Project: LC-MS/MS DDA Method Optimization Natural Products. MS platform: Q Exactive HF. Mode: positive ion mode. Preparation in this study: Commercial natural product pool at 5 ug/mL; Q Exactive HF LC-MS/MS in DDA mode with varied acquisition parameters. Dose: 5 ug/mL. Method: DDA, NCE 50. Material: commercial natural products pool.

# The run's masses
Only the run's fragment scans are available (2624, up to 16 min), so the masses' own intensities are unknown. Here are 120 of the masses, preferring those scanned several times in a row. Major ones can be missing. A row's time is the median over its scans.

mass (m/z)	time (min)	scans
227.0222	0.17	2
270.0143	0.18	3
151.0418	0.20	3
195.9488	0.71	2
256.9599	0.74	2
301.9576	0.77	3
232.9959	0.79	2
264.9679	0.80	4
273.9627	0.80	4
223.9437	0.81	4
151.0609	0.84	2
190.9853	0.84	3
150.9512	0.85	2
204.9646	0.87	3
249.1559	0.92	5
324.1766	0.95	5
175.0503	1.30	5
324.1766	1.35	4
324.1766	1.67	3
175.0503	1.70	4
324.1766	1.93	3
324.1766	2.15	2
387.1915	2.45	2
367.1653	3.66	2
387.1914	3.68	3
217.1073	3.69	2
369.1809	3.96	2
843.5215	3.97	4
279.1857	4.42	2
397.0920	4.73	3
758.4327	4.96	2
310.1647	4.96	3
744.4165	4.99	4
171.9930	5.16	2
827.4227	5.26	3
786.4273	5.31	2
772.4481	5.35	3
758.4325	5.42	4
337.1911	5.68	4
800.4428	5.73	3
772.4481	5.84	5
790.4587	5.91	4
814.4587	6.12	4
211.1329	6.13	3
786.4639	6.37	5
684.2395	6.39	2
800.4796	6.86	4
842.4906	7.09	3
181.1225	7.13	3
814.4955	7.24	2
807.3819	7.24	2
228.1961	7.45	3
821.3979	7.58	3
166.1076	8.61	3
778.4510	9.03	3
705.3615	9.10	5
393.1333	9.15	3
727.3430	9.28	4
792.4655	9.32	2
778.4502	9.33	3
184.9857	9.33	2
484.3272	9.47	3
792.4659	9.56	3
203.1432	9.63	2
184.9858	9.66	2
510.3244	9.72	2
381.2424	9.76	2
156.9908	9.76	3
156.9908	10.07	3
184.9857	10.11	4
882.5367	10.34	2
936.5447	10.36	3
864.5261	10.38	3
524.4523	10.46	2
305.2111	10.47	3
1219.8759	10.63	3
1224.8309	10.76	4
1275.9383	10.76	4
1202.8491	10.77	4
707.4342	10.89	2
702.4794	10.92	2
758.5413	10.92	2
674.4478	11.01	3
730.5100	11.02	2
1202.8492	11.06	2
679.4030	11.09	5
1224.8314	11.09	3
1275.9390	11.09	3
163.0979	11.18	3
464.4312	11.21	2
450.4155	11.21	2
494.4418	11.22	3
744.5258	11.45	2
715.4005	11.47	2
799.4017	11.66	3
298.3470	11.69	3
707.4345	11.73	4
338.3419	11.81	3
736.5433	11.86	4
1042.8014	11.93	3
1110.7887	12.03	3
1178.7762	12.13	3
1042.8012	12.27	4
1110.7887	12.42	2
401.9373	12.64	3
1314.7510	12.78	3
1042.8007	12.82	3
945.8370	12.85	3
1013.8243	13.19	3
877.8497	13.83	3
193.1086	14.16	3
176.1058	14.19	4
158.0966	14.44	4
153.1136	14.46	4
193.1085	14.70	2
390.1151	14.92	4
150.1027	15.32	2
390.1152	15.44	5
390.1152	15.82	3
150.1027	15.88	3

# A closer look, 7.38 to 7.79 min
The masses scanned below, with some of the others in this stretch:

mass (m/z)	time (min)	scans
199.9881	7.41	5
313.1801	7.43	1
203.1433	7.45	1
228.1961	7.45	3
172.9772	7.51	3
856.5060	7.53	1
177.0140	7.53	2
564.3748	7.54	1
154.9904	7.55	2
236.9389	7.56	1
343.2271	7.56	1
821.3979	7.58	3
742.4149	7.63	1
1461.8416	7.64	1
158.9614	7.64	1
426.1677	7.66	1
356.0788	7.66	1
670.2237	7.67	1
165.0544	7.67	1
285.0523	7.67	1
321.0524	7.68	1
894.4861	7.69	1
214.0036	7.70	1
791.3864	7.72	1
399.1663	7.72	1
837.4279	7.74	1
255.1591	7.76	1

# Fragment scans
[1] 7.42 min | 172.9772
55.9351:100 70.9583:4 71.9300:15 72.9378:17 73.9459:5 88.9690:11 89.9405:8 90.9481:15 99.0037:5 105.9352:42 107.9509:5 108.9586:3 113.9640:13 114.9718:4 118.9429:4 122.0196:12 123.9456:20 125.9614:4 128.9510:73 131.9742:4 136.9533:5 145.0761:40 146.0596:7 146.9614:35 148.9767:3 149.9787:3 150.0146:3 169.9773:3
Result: Likely inorganic or metal-containing ion. (p = 0.80)

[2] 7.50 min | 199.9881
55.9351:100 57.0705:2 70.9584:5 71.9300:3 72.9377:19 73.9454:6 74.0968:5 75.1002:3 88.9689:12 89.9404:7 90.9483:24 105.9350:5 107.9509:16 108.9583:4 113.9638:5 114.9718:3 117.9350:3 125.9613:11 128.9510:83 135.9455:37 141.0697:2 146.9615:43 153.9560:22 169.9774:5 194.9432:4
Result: Likely inorganic or metal-containing ion. (p = 0.80)

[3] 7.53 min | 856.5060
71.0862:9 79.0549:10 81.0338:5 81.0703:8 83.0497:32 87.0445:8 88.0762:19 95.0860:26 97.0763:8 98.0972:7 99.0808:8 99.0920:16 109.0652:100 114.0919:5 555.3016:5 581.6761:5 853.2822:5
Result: Tentatively CCCC(=O)OC1CC(=O)OC(C)CC=CC=CC(O)C(C)CC(CC=O)C(OC2OC(C)C(OC3CC(C)(O)C(OC(=O)CC(C)C)C(C)O3)C(N(C)C)C2O)C1OC or a related isomer (C44H73NO15, [M+H]+). (p = 0.52).
Peaks: 71.0862 = C5H11+; 79.0549 = C6H7+; 81.0338 = C5H5O+; 81.0703 = C6H9+; 83.0497 = C5H7O+; 87.0445 = C4H7O2+; 88.0762 = C4H10NO+; 95.0860 = C7H11+; 98.0972 = C6H12N+; 99.0808 = C6H11O+; 109.0652 = C7H9O+; 114.0919 = C6H12NO+; 555.3016 = C25H47O13+

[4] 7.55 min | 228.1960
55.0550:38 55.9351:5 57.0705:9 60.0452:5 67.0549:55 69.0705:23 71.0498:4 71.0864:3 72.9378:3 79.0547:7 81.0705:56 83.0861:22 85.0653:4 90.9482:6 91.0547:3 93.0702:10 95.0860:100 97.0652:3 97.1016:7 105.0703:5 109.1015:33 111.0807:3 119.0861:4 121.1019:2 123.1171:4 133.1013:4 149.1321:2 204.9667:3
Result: Composition C13H26NO2+; not identified further. (p = 1.00).
Peaks: 55.0550 = C4H7+; 57.0705 = C4H9+; 60.0452 = C2H6NO+; 67.0549 = C5H7+; 69.0705 = C5H9+; 79.0547 = C6H7+; 81.0705 = C6H9+; 83.0861 = C6H11+; 93.0702 = C7H9+; 95.0860 = C7H11+; 97.1016 = C7H13+; 105.0703 = C8H9+; 109.1015 = C8H13+; 119.0861 = C9H11+; 133.1013 = C10H13+

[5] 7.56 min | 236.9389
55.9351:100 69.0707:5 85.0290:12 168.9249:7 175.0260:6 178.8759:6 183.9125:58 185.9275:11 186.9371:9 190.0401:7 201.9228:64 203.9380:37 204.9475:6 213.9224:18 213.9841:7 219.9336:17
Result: Likely inorganic or metal-containing ion. (p = 0.80)

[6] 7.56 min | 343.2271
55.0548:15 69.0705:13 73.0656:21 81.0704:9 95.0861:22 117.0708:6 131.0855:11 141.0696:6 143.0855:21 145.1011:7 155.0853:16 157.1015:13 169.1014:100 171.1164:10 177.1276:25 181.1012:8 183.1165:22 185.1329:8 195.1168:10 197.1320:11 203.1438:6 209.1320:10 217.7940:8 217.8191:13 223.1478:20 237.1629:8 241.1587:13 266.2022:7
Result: Composition C22H31O3+; not identified further. (p = 1.00).
Peaks: 55.0548 = C4H7+; 69.0705 = C5H9+; 73.0656 = C4H9O+; 81.0704 = C6H9+; 95.0861 = C7H11+; 117.0708 = C9H9+; 131.0855 = C10H11+; 141.0696 = C11H9+; 143.0855 = C11H11+; 145.1011 = C11H13+; 155.0853 = C12H11+; 157.1015 = C12H13+; 169.1014 = C13H13+; 171.1164 = C13H15+; 177.1276 = C12H17O+; 181.1012 = C14H13+; 183.1165 = C14H15+; 185.1329 = C14H17+; 195.1168 = C15H15+; 197.1320 = C15H17+; 203.1438 = C14H19O+; 209.1320 = C16H17+; 223.1478 = C17H19+; 241.1587 = C17H21O+

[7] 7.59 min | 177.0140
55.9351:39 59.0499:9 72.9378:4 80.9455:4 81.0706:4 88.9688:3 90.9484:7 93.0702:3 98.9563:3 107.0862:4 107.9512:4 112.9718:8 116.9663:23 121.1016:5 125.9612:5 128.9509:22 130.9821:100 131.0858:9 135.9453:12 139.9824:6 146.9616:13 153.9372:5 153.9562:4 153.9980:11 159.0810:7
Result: Likely inorganic or metal-containing ion. (p = 0.80)

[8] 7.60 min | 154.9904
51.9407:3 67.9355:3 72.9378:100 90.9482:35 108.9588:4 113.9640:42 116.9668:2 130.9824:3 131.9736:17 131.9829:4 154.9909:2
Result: Likely inorganic or metal-containing ion. (p = 0.80)

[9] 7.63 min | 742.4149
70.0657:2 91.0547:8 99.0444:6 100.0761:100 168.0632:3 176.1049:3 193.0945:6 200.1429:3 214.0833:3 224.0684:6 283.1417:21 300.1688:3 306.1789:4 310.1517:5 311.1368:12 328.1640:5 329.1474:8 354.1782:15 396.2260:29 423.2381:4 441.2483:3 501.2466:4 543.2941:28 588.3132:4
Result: Tentatively Carfilzomib, CC(C)CC(NC(=O)C(CCc1ccccc1)NC(=O)CN1CCOCC1)C(=O)NC(Cc1ccccc1)C(=O)NC(CC(C)C)C(=O)C1(C)CO1 or a related isomer (C40H57N5O7, [M+Na]+). (p = 0.52).
Peaks: 91.0547 = C7H7+; 99.0444 = C5H7O2+; 100.0761 = C5H10NO+; 193.0945 = C8H14N2NaO2+; 224.0684 = C12H11NNaO2+; 283.1417 = C15H20N2NaO2+; 306.1789 = C14H25N3NaO3+; 310.1517 = C13H20N5O4+; 311.1368 = C16H20N2NaO3+; 328.1640 = C16H23N3NaO3+; 329.1474 = C16H22N2NaO4+; 354.1782 = C15H24N5O5+; 543.2941 = C30H40N4NaO4+

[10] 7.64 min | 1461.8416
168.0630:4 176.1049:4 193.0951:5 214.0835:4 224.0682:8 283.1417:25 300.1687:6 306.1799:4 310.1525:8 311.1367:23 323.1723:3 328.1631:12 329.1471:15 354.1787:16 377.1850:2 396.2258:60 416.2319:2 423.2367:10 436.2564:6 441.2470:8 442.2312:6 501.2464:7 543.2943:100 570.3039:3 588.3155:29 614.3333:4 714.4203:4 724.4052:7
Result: Best ion formula, uncertain: C80H114N10NaO14+. This scan alone may not settle the call. (p = 0.73).
Peaks: 176.1049 = C9H15NNaO+

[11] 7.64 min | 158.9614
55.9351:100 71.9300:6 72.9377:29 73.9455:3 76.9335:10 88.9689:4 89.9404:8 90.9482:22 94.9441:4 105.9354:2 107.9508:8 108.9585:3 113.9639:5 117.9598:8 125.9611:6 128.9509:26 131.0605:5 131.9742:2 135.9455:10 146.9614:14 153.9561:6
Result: Likely salt cluster ion. (p = 0.80)

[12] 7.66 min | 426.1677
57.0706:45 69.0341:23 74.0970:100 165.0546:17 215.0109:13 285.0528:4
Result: Low-mass fragments fit 74.0970 C4H12N+, 69.0341 C4H5O+.

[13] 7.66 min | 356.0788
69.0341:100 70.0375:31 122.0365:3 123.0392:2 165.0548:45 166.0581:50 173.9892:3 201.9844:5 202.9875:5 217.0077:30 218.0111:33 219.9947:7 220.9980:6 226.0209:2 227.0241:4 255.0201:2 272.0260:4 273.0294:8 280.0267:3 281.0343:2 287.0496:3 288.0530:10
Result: Likely metal adduct ion. (p = 0.51)

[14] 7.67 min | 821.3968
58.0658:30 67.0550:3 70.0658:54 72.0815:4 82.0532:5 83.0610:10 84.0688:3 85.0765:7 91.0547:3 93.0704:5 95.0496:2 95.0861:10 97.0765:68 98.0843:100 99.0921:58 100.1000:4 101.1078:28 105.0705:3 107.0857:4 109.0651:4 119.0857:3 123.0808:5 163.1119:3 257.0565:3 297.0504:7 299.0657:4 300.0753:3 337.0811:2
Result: [M+H]+ of C43H56N4O12; best candidate, uncertain: COC1C=COC2(C)Oc3c(C)c(O)c4c(c3C2=O)C(=O)C(C=NN2CCN(C)CC2)=C(NC(=O)C(C)=CC=CC(C)C(O)C(C)C(O)C(C)C(OC(C)=O)C1C)C4=O. (p = 0.63). Class: Naphthofurans.
Peaks: 58.0658 = C3H8N+; 70.0658 = C4H8N+; 83.0610 = C4H7N2+; 85.0765 = C4H9N2+; 93.0704 = C7H9+; 95.0861 = C7H11+; 97.0765 = C5H9N2+; 99.0921 = C5H11N2+; 101.1078 = C5H13N2+; 107.0857 = C8H11+; 123.0808 = C8H11O+; 297.0504 = C15H9N2O5+
Possible structures for C43H56N4O12 [M+H]+ (probability): COC1C=COC2(C)Oc3c(C)c(O)c4c(c3C2=O)C(=O)C(C=NN2CCN(C)CC2)=C(NC(=O)C(C)=CC=CC(C)C(O)C(C)C(O)C(C)C(OC(C)=O)C1C)C4=O, p=0.63; not listed, p=0.37

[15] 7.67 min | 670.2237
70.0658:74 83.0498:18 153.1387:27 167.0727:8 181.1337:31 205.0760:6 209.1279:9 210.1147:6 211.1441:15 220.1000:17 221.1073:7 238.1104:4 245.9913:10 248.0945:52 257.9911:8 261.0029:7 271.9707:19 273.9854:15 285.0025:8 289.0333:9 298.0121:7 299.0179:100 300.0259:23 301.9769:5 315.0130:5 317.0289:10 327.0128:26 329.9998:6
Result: Tentatively CC(C)CC1C(=O)N2CCCC2C2(O)OC(NC(=O)C3(O)C=C4c5cccc6[nH]c(Br)c(c56)CC4N(C)C3)(C(C)C)C(=O)N12 or a related isomer (C32H40BrN5O6, [M+H]+). (p = 0.51).
Peaks: 70.0658 = C4H8N+; 83.0498 = C5H7O+; 153.1387 = C9H17N2+; 181.1337 = C10H17N2O+; 205.0760 = C14H9N2+; 211.1441 = C11H19N2O2+; 220.1000 = C15H12N2+•; 221.1073 = C15H13N2+; 245.9913 = C12H9BrN+; 248.0945 = C14H10N5+; 261.0029 = C12H10BrN2+; 271.9707 = C13H7BrNO+; 273.9854 = C11H7BrN4+•; 285.0025 = C14H10BrN2+; 299.0179 = C15H12BrN2+; 301.9769 = C9H9BrN3O4+; 315.0130 = C15H12BrN2O+; 317.0289 = C15H14BrN2O+; 327.0128 = C16H12BrN2O+; 329.9998 = C13H9BrN5O+
Possible structures for C32H40BrN5O6 [M+H]+ (probability): CC(C)CC1C(=O)N2CCCC2C2(O)OC(NC(=O)C3(O)C=C4c5cccc6[nH]c(Br)c(c56)CC4N(C)C3)(C(C)C)C(=O)N12, p=0.08; CC(C)CC1C(=O)N2CCCC2C2(O)OC(NC(=O)C3C=C4c5cccc6[nH]c(Br)c(c56)CC4[N+](C)([O-])C3)(C(C)C)C(=O)N12, p=0.07; CCC(C)C1C(=O)N2CCCC2C2(O)OC(NC(=O)C3(O)C=C4c5cccc6[nH]c(Br)c(c56)CC4N(C)C3)(C(C)C)C(=O)N12 (in silico), p=0.03; not listed, p=0.82

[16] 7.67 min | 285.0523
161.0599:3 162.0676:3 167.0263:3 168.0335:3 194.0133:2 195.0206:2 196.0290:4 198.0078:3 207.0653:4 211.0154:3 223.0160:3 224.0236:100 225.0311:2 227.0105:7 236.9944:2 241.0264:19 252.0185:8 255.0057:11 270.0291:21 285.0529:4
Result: Ion C13H14ClO5+, likely [M+H]+ of C13H13ClO5; structure open. (p = 0.79).
Peaks: 224.0236 = C11H9ClO3+•; 227.0105 = C10H8ClO4+ loss of C3H6O; 241.0264 = C11H10ClO4+ loss of C2H4O; 255.0057 = C11H8ClO5+ loss of C2H6; 270.0291 = C12H11ClO5+•; 285.0529 = C13H14ClO5+ (precursor)
Possible structures for C13H13ClO5 [M+H]+ (probability): COc1cc2c(C)c(CO)oc(=O)c2c(OC)c1Cl (in silico), p=0.07; COc1cc2oc(=O)c(OC)c(OC)c2c(C)c1Cl (in silico), p=0.03; not listed, p=0.90

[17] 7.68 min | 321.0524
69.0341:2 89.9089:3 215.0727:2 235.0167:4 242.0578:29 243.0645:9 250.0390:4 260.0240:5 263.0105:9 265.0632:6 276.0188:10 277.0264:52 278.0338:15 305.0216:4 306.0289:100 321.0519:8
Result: [M+H]+ of C16H13ClO5. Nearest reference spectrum 4-Chlorolichexanthone, COc1cc(C)c2c(=O)c3c(O)cc(OC)c(Cl)c3oc2c1; the fit is partial, so an isomer is as likely. Alternative with the same formula: COc1cc(O)c2c(=O)c3c(C)cc(OC)c(Cl)c3oc2c1.
Peaks: 235.0167 = C12H8ClO3+ loss of C4H6O2; 242.0578 = C14H10O4+•; 263.0105 = C13H8ClO4+ loss of C3H6O; 277.0264 = C14H10ClO4+ loss of C2H4O; 278.0338 = C14H11ClO4+•; 306.0289 = C15H11ClO5+•; 321.0519 = C16H14ClO5+ (precursor)

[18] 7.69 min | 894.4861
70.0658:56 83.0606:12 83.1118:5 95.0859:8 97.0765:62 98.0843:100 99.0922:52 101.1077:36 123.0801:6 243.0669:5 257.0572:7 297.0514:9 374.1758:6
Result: Best ion formula, uncertain: C47H68N5O12+. (p = 0.61).
Peaks: 70.0658 = C4H8N+; 83.0606 = C4H7N2+; 95.0859 = C7H11+; 97.0765 = C5H9N2+; 99.0922 = C5H11N2+; 101.1077 = C5H13N2+; 123.0801 = C8H11O+; 257.0572 = C13H9N2O4+; 297.0514 = C15H9N2O5+; 374.1758 = C24H24NO3+

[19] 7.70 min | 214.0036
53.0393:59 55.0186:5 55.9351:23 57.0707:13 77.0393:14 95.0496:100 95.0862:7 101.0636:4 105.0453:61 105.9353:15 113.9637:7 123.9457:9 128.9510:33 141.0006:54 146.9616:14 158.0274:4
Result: Likely inorganic or metal-containing ion. This scan alone may not settle the call. (p = 0.78)

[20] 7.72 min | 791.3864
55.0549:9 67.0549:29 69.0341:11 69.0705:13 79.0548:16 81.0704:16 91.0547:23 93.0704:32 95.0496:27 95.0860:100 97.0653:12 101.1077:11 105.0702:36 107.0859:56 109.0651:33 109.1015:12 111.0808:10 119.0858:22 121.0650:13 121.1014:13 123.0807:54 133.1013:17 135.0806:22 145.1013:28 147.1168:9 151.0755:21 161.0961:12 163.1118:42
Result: Tentatively COC1C=COC2(C)Oc3c(C)c(O)c4c(O)c(c5c(c4c3C2=O)=NC2(CCNCC2)N=5)NC(=O)C(C)=CC=CC(C)C(O)C(C)C(O)C(C)C(OC(C)=O)C1C or a related isomer (C42H54N4O11, [M+H]+). (p = 0.52).
Peaks: 55.0549 = C4H7+; 67.0549 = C5H7+; 69.0341 = C4H5O+; 69.0705 = C5H9+; 79.0548 = C6H7+; 81.0704 = C6H9+; 91.0547 = C7H7+; 93.0704 = C7H9+; 95.0496 = C6H7O+; 95.0860 = C7H11+; 97.0653 = C6H9O+; 101.1077 = C5H13N2+; 105.0702 = C8H9+; 107.0859 = C8H11+; 109.0651 = C7H9O+; 109.1015 = C8H13+; 111.0808 = C7H11O+; 119.0858 = C9H11+; 121.0650 = C8H9O+; 121.1014 = C9H13+; 123.0807 = C8H11O+; 133.1013 = C10H13+; 135.0806 = C9H11O+; 145.1013 = C11H13+; 147.1168 = C11H15+; 151.0755 = C9H11O2+; 161.0961 = C11H13O+; 163.1118 = C11H15O+

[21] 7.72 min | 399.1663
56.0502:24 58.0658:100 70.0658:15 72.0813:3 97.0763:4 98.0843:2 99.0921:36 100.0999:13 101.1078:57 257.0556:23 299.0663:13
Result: Low-mass fragments fit 101.1078 C5H13N2+, 99.0921 C5H11N2+, 70.0658 C4H8N+.

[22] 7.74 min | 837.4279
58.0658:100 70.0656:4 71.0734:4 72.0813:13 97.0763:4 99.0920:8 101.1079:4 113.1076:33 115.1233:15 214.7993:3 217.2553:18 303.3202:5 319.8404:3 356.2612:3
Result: Ion C44H61N4O12+, likely [M+H]+ of C44H60N4O12; structure open. (p = 0.87).
Peaks: 58.0658 = C3H8N+; 72.0813 = C4H10N+; 99.0920 = C5H11N2+; 113.1076 = C6H13N2+; 115.1233 = C6H15N2+
Possible structures for C44H60N4O12 [M+H]+ (probability): Rifametane, CCN(CC)C(C)=NN=Cc1c2c(O)c3c(O)c(C)c4c(c3c1O)C(=O)C(C)(OC=CC(OC)C(C)C(OC(C)=O)C(C)C(O)C(C)C(O)C(C)C=CC=C(C)C(=O)N2)O4, p=0.24; CCN1CCN(N=Cc2c3c(O)c4c(O)c(C)c5c(c4c2O)C(=O)C(C)(OC=CC(OC)C(C)C(OC(C)=O)C(C)C(O)C(C)C(O)C(C)C=CC=C(C)C(=O)N3)O5)CC1, p=0.23; COC1C=COC2(C)Oc3c(C)c(O)c4c(O)c(c(C=NN5CCCN(C)CC5)c(O)c4c3C2=O)NC(=O)C(C)=CC=CC(C)C(O)C(C)C(O)C(C)C(OC(C)=O)C1C, p=0.07; not listed, p=0.46

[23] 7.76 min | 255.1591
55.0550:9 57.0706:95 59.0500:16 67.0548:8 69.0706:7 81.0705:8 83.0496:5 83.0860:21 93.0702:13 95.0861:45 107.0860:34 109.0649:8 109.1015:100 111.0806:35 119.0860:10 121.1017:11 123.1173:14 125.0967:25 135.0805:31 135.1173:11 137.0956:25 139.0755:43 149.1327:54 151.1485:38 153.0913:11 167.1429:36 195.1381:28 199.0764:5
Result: Ion C14H23O4+, likely [M+H]+ of C14H22O4; structure open. (p = 0.91).
Peaks: 55.0550 = C4H7+; 57.0706 = C4H9+; 59.0500 = C3H7O+; 67.0548 = C5H7+; 69.0706 = C5H9+; 81.0705 = C6H9+; 83.0496 = C5H7O+; 83.0860 = C6H11+; 93.0702 = C7H9+; 95.0861 = C7H11+; 107.0860 = C8H11+; 109.0649 = C7H9O+; 109.1015 = C8H13+; 111.0806 = C7H11O+; 119.0860 = C9H11+; 121.1017 = C9H13+; 123.1173 = C9H15+; 125.0967 = C8H13O+; 135.0805 = C9H11O+; 135.1173 = C10H15+; 137.0956 = C9H13O+; 139.0755 = C8H11O2+; 149.1327 = C11H17+; 151.1485 = C11H19+; 153.0913 = C9H13O2+; 167.1429 = C11H19O+ loss of C3H4O3; 195.1381 = C12H19O2+ loss of C2H4O2

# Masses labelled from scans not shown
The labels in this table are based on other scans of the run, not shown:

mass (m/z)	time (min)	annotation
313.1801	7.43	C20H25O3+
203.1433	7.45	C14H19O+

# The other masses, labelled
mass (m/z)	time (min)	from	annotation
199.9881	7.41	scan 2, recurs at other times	probably an inorganic or metal-containing ion (perhaps background, or a peak's tail)
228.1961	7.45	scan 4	C13H26NO2+
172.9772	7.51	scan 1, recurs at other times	probably an inorganic or metal-containing ion (perhaps background, or a peak's tail)
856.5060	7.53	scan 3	tentatively CCCC(=O)OC1CC(=O)OC(C)CC=CC=CC(O)C(C)CC(CC=O)C(OC2OC(C)C(OC3CC(C)(O)C(OC(=O)CC(C)C)C(C)O3)C(N(C)C)C2O)C1OC or an isomer, C44H73NO15 [M+H]+
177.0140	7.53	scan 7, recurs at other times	probably an inorganic or metal-containing ion (perhaps background, or a peak's tail)
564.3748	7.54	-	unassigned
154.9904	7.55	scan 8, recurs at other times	probably an inorganic or metal-containing ion (perhaps background, or a peak's tail)
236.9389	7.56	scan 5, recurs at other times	probably an inorganic or metal-containing ion (perhaps background, or a peak's tail)
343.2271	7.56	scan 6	C22H31O3+
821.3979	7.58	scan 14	tentatively COC1C=COC2(C)Oc3c(C)c(O)c4c(c3C2=O)C(=O)C(C=NN2CCN(C)CC2)=C(NC(=O)C(C)=CC=CC(C)C(O)C(C)C(O)C(C)C(OC(C)=O)C1C)C4=O, C43H56N4O12 [M+H]+
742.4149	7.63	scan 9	tentatively Carfilzomib or an isomer, C40H57N5O7 [M+Na]+
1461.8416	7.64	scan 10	tentatively C80H114N10NaO14+
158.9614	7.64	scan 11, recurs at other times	probably a salt cluster ion (perhaps background, or a peak's tail)
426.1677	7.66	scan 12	unassigned
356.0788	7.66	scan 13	probably a metal adduct ion
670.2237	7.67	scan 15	tentatively CC(C)CC1C(=O)N2CCCC2C2(O)OC(NC(=O)C3(O)C=C4c5cccc6[nH]c(Br)c(c56)CC4N(C)C3)(C(C)C)C(=O)N12 or an isomer, C32H40BrN5O6 [M+H]+
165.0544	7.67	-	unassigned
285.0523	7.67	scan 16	probably C13H13ClO5 [M+H]+
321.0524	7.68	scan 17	tentatively 4-Chlorolichexanthone or an isomer, C16H13ClO5 [M+H]+
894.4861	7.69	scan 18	tentatively C47H68N5O12+
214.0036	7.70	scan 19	probably an inorganic or metal-containing ion
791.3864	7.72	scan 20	tentatively COC1C=COC2(C)Oc3c(C)c(O)c4c(O)c(c5c(c4c3C2=O)=NC2(CCNCC2)N=5)NC(=O)C(C)=CC=CC(C)C(O)C(C)C(O)C(C)C(OC(C)=O)C1C or an isomer, C42H54N4O11 [M+H]+
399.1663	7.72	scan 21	unassigned
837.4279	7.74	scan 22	probably C44H60N4O12 [M+H]+
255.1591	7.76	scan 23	probably C14H22O4 [M+H]+